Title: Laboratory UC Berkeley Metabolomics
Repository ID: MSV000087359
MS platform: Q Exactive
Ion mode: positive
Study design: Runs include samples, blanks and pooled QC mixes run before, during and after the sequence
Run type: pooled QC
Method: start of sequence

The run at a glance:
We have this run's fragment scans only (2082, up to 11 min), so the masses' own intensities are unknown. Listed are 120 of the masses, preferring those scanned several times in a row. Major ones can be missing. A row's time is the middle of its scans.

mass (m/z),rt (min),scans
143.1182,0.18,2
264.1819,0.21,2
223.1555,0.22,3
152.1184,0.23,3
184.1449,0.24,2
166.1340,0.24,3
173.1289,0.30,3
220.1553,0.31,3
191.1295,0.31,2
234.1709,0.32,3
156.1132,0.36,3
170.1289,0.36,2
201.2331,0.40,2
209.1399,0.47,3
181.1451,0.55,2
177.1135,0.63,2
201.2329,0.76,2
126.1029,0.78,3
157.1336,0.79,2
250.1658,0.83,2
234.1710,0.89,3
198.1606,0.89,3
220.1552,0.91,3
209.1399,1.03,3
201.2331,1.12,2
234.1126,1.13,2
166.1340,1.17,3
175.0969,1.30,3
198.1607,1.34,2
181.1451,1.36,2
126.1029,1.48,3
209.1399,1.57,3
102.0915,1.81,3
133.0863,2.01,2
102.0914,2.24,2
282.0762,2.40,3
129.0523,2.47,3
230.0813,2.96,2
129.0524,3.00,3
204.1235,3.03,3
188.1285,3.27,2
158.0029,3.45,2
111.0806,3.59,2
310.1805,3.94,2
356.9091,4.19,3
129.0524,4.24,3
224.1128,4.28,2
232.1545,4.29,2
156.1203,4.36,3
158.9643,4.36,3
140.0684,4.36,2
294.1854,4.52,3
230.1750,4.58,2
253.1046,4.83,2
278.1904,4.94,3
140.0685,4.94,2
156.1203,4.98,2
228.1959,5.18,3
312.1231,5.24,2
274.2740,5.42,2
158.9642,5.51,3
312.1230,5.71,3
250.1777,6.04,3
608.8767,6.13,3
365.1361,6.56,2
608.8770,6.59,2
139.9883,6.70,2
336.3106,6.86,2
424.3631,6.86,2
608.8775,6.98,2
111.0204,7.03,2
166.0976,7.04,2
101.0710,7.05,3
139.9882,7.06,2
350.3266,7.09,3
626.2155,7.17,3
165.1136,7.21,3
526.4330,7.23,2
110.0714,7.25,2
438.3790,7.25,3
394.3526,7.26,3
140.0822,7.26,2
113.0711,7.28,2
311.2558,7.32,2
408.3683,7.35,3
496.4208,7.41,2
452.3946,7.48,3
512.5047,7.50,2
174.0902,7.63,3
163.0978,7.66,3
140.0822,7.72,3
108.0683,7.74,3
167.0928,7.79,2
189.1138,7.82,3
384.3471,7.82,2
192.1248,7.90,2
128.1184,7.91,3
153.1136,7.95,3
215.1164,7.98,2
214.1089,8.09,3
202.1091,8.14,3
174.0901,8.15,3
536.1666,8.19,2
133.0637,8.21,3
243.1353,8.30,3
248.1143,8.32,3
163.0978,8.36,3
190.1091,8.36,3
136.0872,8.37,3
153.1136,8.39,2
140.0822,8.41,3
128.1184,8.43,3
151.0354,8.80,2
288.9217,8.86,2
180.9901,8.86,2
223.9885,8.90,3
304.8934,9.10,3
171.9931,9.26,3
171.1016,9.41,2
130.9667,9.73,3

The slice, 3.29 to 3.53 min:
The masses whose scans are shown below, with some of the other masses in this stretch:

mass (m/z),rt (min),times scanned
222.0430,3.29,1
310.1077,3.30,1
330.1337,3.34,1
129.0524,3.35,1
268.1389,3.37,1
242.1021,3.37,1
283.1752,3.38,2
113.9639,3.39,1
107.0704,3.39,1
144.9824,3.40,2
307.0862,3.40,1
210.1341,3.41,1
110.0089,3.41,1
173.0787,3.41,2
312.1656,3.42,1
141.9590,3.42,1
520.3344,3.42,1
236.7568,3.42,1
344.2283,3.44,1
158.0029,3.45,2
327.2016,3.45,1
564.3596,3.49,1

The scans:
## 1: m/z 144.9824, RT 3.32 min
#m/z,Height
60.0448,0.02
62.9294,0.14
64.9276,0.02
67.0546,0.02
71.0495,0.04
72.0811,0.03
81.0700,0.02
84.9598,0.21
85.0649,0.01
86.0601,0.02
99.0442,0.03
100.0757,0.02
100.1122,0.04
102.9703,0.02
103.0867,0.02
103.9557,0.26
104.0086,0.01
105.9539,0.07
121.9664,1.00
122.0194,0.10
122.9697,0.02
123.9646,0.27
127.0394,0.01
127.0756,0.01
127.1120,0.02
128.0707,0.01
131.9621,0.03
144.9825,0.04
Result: Reads as inorganic or metal-containing ion. (p = 0.80)

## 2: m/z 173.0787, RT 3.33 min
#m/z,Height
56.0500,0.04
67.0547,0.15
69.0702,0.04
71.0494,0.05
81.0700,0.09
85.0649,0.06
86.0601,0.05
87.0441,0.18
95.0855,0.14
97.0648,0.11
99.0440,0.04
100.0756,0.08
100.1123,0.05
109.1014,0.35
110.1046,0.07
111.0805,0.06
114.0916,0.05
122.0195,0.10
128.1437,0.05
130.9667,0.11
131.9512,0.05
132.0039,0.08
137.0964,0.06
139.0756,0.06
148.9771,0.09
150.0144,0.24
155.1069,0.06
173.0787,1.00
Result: Possibly a dimer of the ion at 87.0441. By mass alone: 100.0756 C5H10NO+, 99.0440 C5H7O2+, 56.0500 C3H6N+.

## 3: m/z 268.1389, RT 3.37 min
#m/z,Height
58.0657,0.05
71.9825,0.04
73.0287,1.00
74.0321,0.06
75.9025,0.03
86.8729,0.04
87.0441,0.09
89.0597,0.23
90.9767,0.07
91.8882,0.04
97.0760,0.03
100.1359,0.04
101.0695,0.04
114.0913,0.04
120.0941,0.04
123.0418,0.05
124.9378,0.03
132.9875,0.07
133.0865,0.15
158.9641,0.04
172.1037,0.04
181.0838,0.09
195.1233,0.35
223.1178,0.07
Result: Ion C10H22NO7+, likely [M+NH4]+ of C10H18O7; structure open. (p = 0.93). Likely class: Carboxylic acids and derivatives.
Candidates for C10H18O7 [M+NH4]+, with the chance of each:
- 2-[2-[2-(2-formyloxyethoxy)ethoxy]ethoxy]ethyl formate, O=COCCOCCOCCOCCOC=O, p=39%
- O=CC(=O)OCCOCCOCCOCCO (in silico), p=6%
- something else, p=55%
Peaks:
- 73.0287 C3H5O2+
- 87.0441 C4H7O2+
- 89.0597 C4H9O2+
- 133.0865 C6H13O3+
- 195.1233 C8H19O5+
- 223.1178 C9H19O6+

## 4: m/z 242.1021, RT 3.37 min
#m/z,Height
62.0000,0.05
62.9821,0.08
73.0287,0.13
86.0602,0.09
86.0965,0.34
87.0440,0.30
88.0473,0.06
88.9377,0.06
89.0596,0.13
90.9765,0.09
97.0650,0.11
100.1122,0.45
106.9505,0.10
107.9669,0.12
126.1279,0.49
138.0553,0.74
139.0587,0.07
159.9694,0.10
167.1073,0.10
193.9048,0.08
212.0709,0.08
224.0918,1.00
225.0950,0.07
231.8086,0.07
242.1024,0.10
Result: Ion formula C11H16NO5+; adduct and structure open. (p = 0.96).
Peaks:
- 73.0287 C3H5O2+
- 86.0602 C4H8NO+
- 86.0965 C5H12N+
- 87.0440 C4H7O2+
- 89.0596 C4H9O2+
- 97.0650 C6H9O+
- 126.1279 C8H16N+
- 138.0553 C7H8NO2+
- 167.1073 C10H15O2+
- 224.0918 C11H14NO4+
- 242.1024 precursor

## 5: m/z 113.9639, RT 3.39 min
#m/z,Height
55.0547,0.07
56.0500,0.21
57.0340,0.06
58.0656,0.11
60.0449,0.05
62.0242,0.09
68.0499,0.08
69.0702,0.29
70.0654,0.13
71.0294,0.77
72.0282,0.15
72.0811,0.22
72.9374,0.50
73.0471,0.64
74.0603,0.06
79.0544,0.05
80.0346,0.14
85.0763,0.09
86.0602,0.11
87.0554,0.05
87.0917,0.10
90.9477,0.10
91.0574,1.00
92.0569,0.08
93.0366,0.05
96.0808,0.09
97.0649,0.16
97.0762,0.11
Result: Unknown.

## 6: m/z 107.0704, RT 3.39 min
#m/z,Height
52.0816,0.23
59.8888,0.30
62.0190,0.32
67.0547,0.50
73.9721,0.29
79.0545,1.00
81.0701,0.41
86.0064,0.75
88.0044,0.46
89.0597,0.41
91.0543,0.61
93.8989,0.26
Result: Tentative composition C4H11O3+. Much of the strong signal is not assigned to this ion.

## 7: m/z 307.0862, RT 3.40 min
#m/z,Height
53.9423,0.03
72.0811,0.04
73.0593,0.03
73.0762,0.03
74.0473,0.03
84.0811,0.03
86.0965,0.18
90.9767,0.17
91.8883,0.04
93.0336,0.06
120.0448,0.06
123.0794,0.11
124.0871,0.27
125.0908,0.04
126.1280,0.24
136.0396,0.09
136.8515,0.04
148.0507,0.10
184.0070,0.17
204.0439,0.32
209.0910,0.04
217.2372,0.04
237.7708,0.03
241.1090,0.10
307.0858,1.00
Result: [M+H]+ of C13H14N4O3S; best candidate, uncertain: Cc1cc(C)nc(NS(=O)(=O)c2ccc(NC=O)cc2)n1. (p = 0.66).
Candidates for C13H14N4O3S [M+H]+, with the chance of each:
- Cc1cc(C)nc(NS(=O)(=O)c2ccc(NC=O)cc2)n1, p=66%
- something else, p=34%
Peaks:
- 72.0811 C4H10N+
- 73.0762 C3H9N2+
- 84.0811 C5H10N+
- 93.0336 C6H5O+
- 120.0448 C7H6NO+
- 123.0794 C6H9N3+•
- 124.0871 C6H10N3+
- 136.0396 C7H6NO2+
- 148.0507 C7H6N3O+
- 184.0070 C7H6NO3S+
- 204.0439 C6H10N3O3S+
- 241.1090 C13H13N4O+
- 307.0858 precursor

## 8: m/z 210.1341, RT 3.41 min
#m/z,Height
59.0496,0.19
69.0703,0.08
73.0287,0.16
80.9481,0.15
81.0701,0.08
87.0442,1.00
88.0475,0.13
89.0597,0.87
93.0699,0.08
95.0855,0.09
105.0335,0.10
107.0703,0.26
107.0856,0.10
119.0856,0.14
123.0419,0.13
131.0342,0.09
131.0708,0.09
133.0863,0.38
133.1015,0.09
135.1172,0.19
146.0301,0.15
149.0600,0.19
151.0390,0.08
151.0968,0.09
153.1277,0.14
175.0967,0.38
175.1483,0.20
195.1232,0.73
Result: Ion C8H20NO5+, likely [M+NH4]+ of C8H16O5; structure open. (p = 0.89).
Peaks:
- 59.0496 C3H7O+
- 69.0703 C5H9+
- 73.0287 C3H5O2+
- 81.0701 C6H9+
- 87.0442 C4H7O2+
- 89.0597 C4H9O2+
- 93.0699 C7H9+
- 95.0855 C7H11+
- 105.0335 C7H5O+
- 107.0703 C4H11O3+
- 131.0708 C6H11O3+
- 133.0863 C6H13O3+
- 151.0968 C6H15O4+
- 175.0967 C8H15O4+

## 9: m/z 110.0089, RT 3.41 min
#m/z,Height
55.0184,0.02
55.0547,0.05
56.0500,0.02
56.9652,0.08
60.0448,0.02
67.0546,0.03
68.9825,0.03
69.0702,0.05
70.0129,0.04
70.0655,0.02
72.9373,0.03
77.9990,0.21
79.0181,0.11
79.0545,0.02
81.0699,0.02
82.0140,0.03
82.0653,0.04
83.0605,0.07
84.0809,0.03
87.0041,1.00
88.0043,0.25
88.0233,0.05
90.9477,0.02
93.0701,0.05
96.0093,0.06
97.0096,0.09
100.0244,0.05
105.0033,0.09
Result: Reads as magnesium adduct ion (MgC3H4NO2+). (p = 0.94)

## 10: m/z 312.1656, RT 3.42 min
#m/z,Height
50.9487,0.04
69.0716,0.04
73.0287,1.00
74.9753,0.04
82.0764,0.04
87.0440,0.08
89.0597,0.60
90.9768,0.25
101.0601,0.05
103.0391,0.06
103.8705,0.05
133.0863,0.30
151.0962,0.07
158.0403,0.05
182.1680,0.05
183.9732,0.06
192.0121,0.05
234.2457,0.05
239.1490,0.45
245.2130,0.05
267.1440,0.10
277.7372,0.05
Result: Ion C12H26NO8+, likely [M+NH4]+ of C12H22O8; structure open. (p = 0.73). Likely class: Carboxylic acids and derivatives.
Candidates for C12H22O8 [M+NH4]+, with the chance of each:
- O=COCCOCCOCCOCCOCCOC=O (in silico), p=18%
- something else, p=82%
Peaks:
- 73.0287 C3H5O2+
- 87.0440 C4H7O2+
- 89.0597 C4H9O2+
- 101.0601 C5H9O2+
- 103.0391 C4H7O3+
- 133.0863 C6H13O3+
- 151.0962 C6H15O4+
- 239.1490 C10H23O6+
- 267.1440 C11H23O7+

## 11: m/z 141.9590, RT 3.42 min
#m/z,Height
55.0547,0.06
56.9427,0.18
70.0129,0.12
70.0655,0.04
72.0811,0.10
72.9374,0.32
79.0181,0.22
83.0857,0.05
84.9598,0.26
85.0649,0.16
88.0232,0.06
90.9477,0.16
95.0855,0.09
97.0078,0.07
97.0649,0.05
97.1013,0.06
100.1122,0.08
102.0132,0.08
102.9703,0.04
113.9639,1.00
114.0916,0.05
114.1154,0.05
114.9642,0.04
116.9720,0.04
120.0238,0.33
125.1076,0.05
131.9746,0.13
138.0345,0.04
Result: Reads as inorganic or metal-containing ion. (p = 0.80)

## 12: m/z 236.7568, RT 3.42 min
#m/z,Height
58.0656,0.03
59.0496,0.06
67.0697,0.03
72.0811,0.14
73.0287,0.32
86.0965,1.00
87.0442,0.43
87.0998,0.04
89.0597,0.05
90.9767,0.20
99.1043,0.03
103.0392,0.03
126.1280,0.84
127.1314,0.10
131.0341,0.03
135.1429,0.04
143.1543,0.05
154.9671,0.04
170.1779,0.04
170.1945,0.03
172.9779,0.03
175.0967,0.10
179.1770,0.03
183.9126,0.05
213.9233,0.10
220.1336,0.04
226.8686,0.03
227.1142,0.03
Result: No confident match or formula.

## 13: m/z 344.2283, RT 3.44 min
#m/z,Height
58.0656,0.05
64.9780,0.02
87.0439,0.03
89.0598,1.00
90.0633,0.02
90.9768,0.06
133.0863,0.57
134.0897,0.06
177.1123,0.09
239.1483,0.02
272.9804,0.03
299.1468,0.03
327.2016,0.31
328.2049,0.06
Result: [M+NH4]+ of C14H30O8: heptaethylene glycol, OCCOCCOCCOCCOCCOCCOCCO. (p = 0.96). Likely class: Organooxygen compounds.
Candidates for C14H30O8 [M+NH4]+, with the chance of each:
- heptaethylene glycol, OCCOCCOCCOCCOCCOCCOCCO, p=96%
- something else, p=4%
Peaks:
- 89.0598 C4H9O2+ from *CCOCCO
- 133.0863 C6H13O3+ from *CCOCCOCCO
- 177.1123 C8H17O4+ from *CCOCCOCCOCCO
- 327.2016 C14H31O8+

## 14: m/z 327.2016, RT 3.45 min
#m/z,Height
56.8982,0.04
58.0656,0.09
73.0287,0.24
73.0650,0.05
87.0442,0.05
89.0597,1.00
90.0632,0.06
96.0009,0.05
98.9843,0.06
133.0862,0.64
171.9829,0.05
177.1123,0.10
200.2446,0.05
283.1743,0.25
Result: [M+H]+ of C14H30O8, probably heptaethylene glycol, OCCOCCOCCOCCOCCOCCOCCO. (p = 0.83). Likely class: Organooxygen compounds.
Candidates for C14H30O8 [M+H]+, with the chance of each:
- heptaethylene glycol, OCCOCCOCCOCCOCCOCCOCCO, p=83%
- something else, p=17%
Peaks:
- 73.0287 C3H5O2+
- 73.0650 C4H9O+
- 87.0442 C4H7O2+
- 89.0597 C4H9O2+ from *CCOCCO
- 133.0862 C6H13O3+ from *CCOCCOCCO
- 177.1123 C8H17O4+ from *CCOCCOCCOCCO

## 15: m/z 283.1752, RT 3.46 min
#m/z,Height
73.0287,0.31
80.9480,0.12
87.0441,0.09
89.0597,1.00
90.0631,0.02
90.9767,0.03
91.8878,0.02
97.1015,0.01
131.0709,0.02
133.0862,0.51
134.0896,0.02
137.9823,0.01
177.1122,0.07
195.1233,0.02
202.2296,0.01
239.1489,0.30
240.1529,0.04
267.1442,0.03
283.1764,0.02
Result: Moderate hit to Hexaethylene glycol, OCCOCCOCCOCCOCCOCCO; C12H26O7 as [M+H]+. The formula is firmer than the structure. (Organic oxygen compounds / Organooxygen compounds).
Peaks:
- 87.0441 C4H7O2+
- 89.0597 C4H9O2+
- 133.0862 C6H13O3+
- 177.1122 C8H17O4+
- 195.1233 C8H19O5+
- 239.1489 C10H23O6+
- 283.1764 precursor

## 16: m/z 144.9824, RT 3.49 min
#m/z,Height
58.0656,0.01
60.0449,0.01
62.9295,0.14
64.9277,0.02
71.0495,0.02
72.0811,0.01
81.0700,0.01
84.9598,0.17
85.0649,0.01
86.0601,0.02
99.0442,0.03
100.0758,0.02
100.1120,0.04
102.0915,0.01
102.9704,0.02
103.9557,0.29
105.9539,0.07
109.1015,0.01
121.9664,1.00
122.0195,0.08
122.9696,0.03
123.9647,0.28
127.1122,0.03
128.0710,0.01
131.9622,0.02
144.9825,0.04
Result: Reads as inorganic or metal-containing ion. (p = 0.80)

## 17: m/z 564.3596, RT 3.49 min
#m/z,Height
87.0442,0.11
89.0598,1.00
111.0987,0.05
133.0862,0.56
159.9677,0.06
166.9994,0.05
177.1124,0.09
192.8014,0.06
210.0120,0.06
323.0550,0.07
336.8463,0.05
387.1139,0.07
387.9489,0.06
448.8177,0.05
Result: [M+NH4]+ of C24H50O13; best candidate, uncertain: dodecaethylene glycol, OCCOCCOCCOCCOCCOCCOCCOCCOCCOCCOCCOCCO. A better scan would help confirm this. (p = 0.53).
Candidates for C24H50O13 [M+NH4]+, with the chance of each:
- dodecaethylene glycol, OCCOCCOCCOCCOCCOCCOCCOCCOCCOCCOCCOCCO, p=53%
- something else, p=47%
Peaks:
- 87.0442 C4H7O2+
- 89.0598 C4H9O2+
- 133.0862 C6H13O3+
- 177.1124 C8H17O4+

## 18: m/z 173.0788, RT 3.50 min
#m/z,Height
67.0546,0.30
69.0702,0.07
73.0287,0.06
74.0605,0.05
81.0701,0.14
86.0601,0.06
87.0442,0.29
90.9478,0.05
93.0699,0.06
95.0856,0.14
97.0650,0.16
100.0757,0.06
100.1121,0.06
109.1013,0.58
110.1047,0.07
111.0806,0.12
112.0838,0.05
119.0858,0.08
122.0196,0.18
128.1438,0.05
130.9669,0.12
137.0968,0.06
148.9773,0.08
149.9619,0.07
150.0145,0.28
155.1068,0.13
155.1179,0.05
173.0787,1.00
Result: Tentative composition C6H14NaO4+. This ion alone may not settle the call.

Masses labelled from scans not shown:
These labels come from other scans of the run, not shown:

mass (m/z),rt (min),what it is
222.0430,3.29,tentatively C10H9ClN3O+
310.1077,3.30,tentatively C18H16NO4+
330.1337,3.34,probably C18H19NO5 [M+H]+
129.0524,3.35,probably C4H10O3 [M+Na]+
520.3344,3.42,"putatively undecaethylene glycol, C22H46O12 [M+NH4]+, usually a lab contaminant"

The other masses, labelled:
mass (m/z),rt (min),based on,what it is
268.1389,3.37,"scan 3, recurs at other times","probably C10H18O7 [M+NH4]+ (perhaps background, or a peak's tail)"
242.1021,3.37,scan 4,C11H16NO5+
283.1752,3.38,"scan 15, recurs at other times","tentatively Hexaethylene glycol or an isomer, C12H26O7 [M+H]+, usually a lab contaminant (perhaps background, or a peak's tail)"
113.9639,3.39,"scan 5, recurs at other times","unknown (perhaps background, or a peak's tail)"
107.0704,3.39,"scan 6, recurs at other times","tentatively C4H11O3+ (the spectrum may be mixed) (perhaps background, or a peak's tail)"
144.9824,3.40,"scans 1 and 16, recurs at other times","probably an inorganic or metal-containing ion (perhaps background, or a peak's tail)"
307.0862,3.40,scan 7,"tentatively Cc1cc(C)nc(NS(=O)(=O)c2ccc(NC=O)cc2)n1, C13H14N4O3S [M+H]+"
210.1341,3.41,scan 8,probably C8H16O5 [M+NH4]+
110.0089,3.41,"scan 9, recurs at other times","probably a magnesium adduct ion (perhaps background, or a peak's tail)"
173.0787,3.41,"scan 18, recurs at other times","tentatively C6H14NaO4+ (perhaps background, or a peak's tail)"
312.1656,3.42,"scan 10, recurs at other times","probably C12H22O8 [M+NH4]+ (perhaps background, or a peak's tail)"
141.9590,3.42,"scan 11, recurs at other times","probably an inorganic or metal-containing ion (perhaps background, or a peak's tail)"
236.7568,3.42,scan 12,unknown
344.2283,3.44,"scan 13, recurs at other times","heptaethylene glycol, C14H30O8 [M+NH4]+, usually a lab contaminant (perhaps background, or a peak's tail)"
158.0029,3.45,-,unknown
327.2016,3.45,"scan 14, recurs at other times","likely heptaethylene glycol, C14H30O8 [M+H]+, usually a lab contaminant (perhaps background, or a peak's tail)"
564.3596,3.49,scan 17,"tentatively dodecaethylene glycol, C24H50O13 [M+NH4]+, usually a lab contaminant"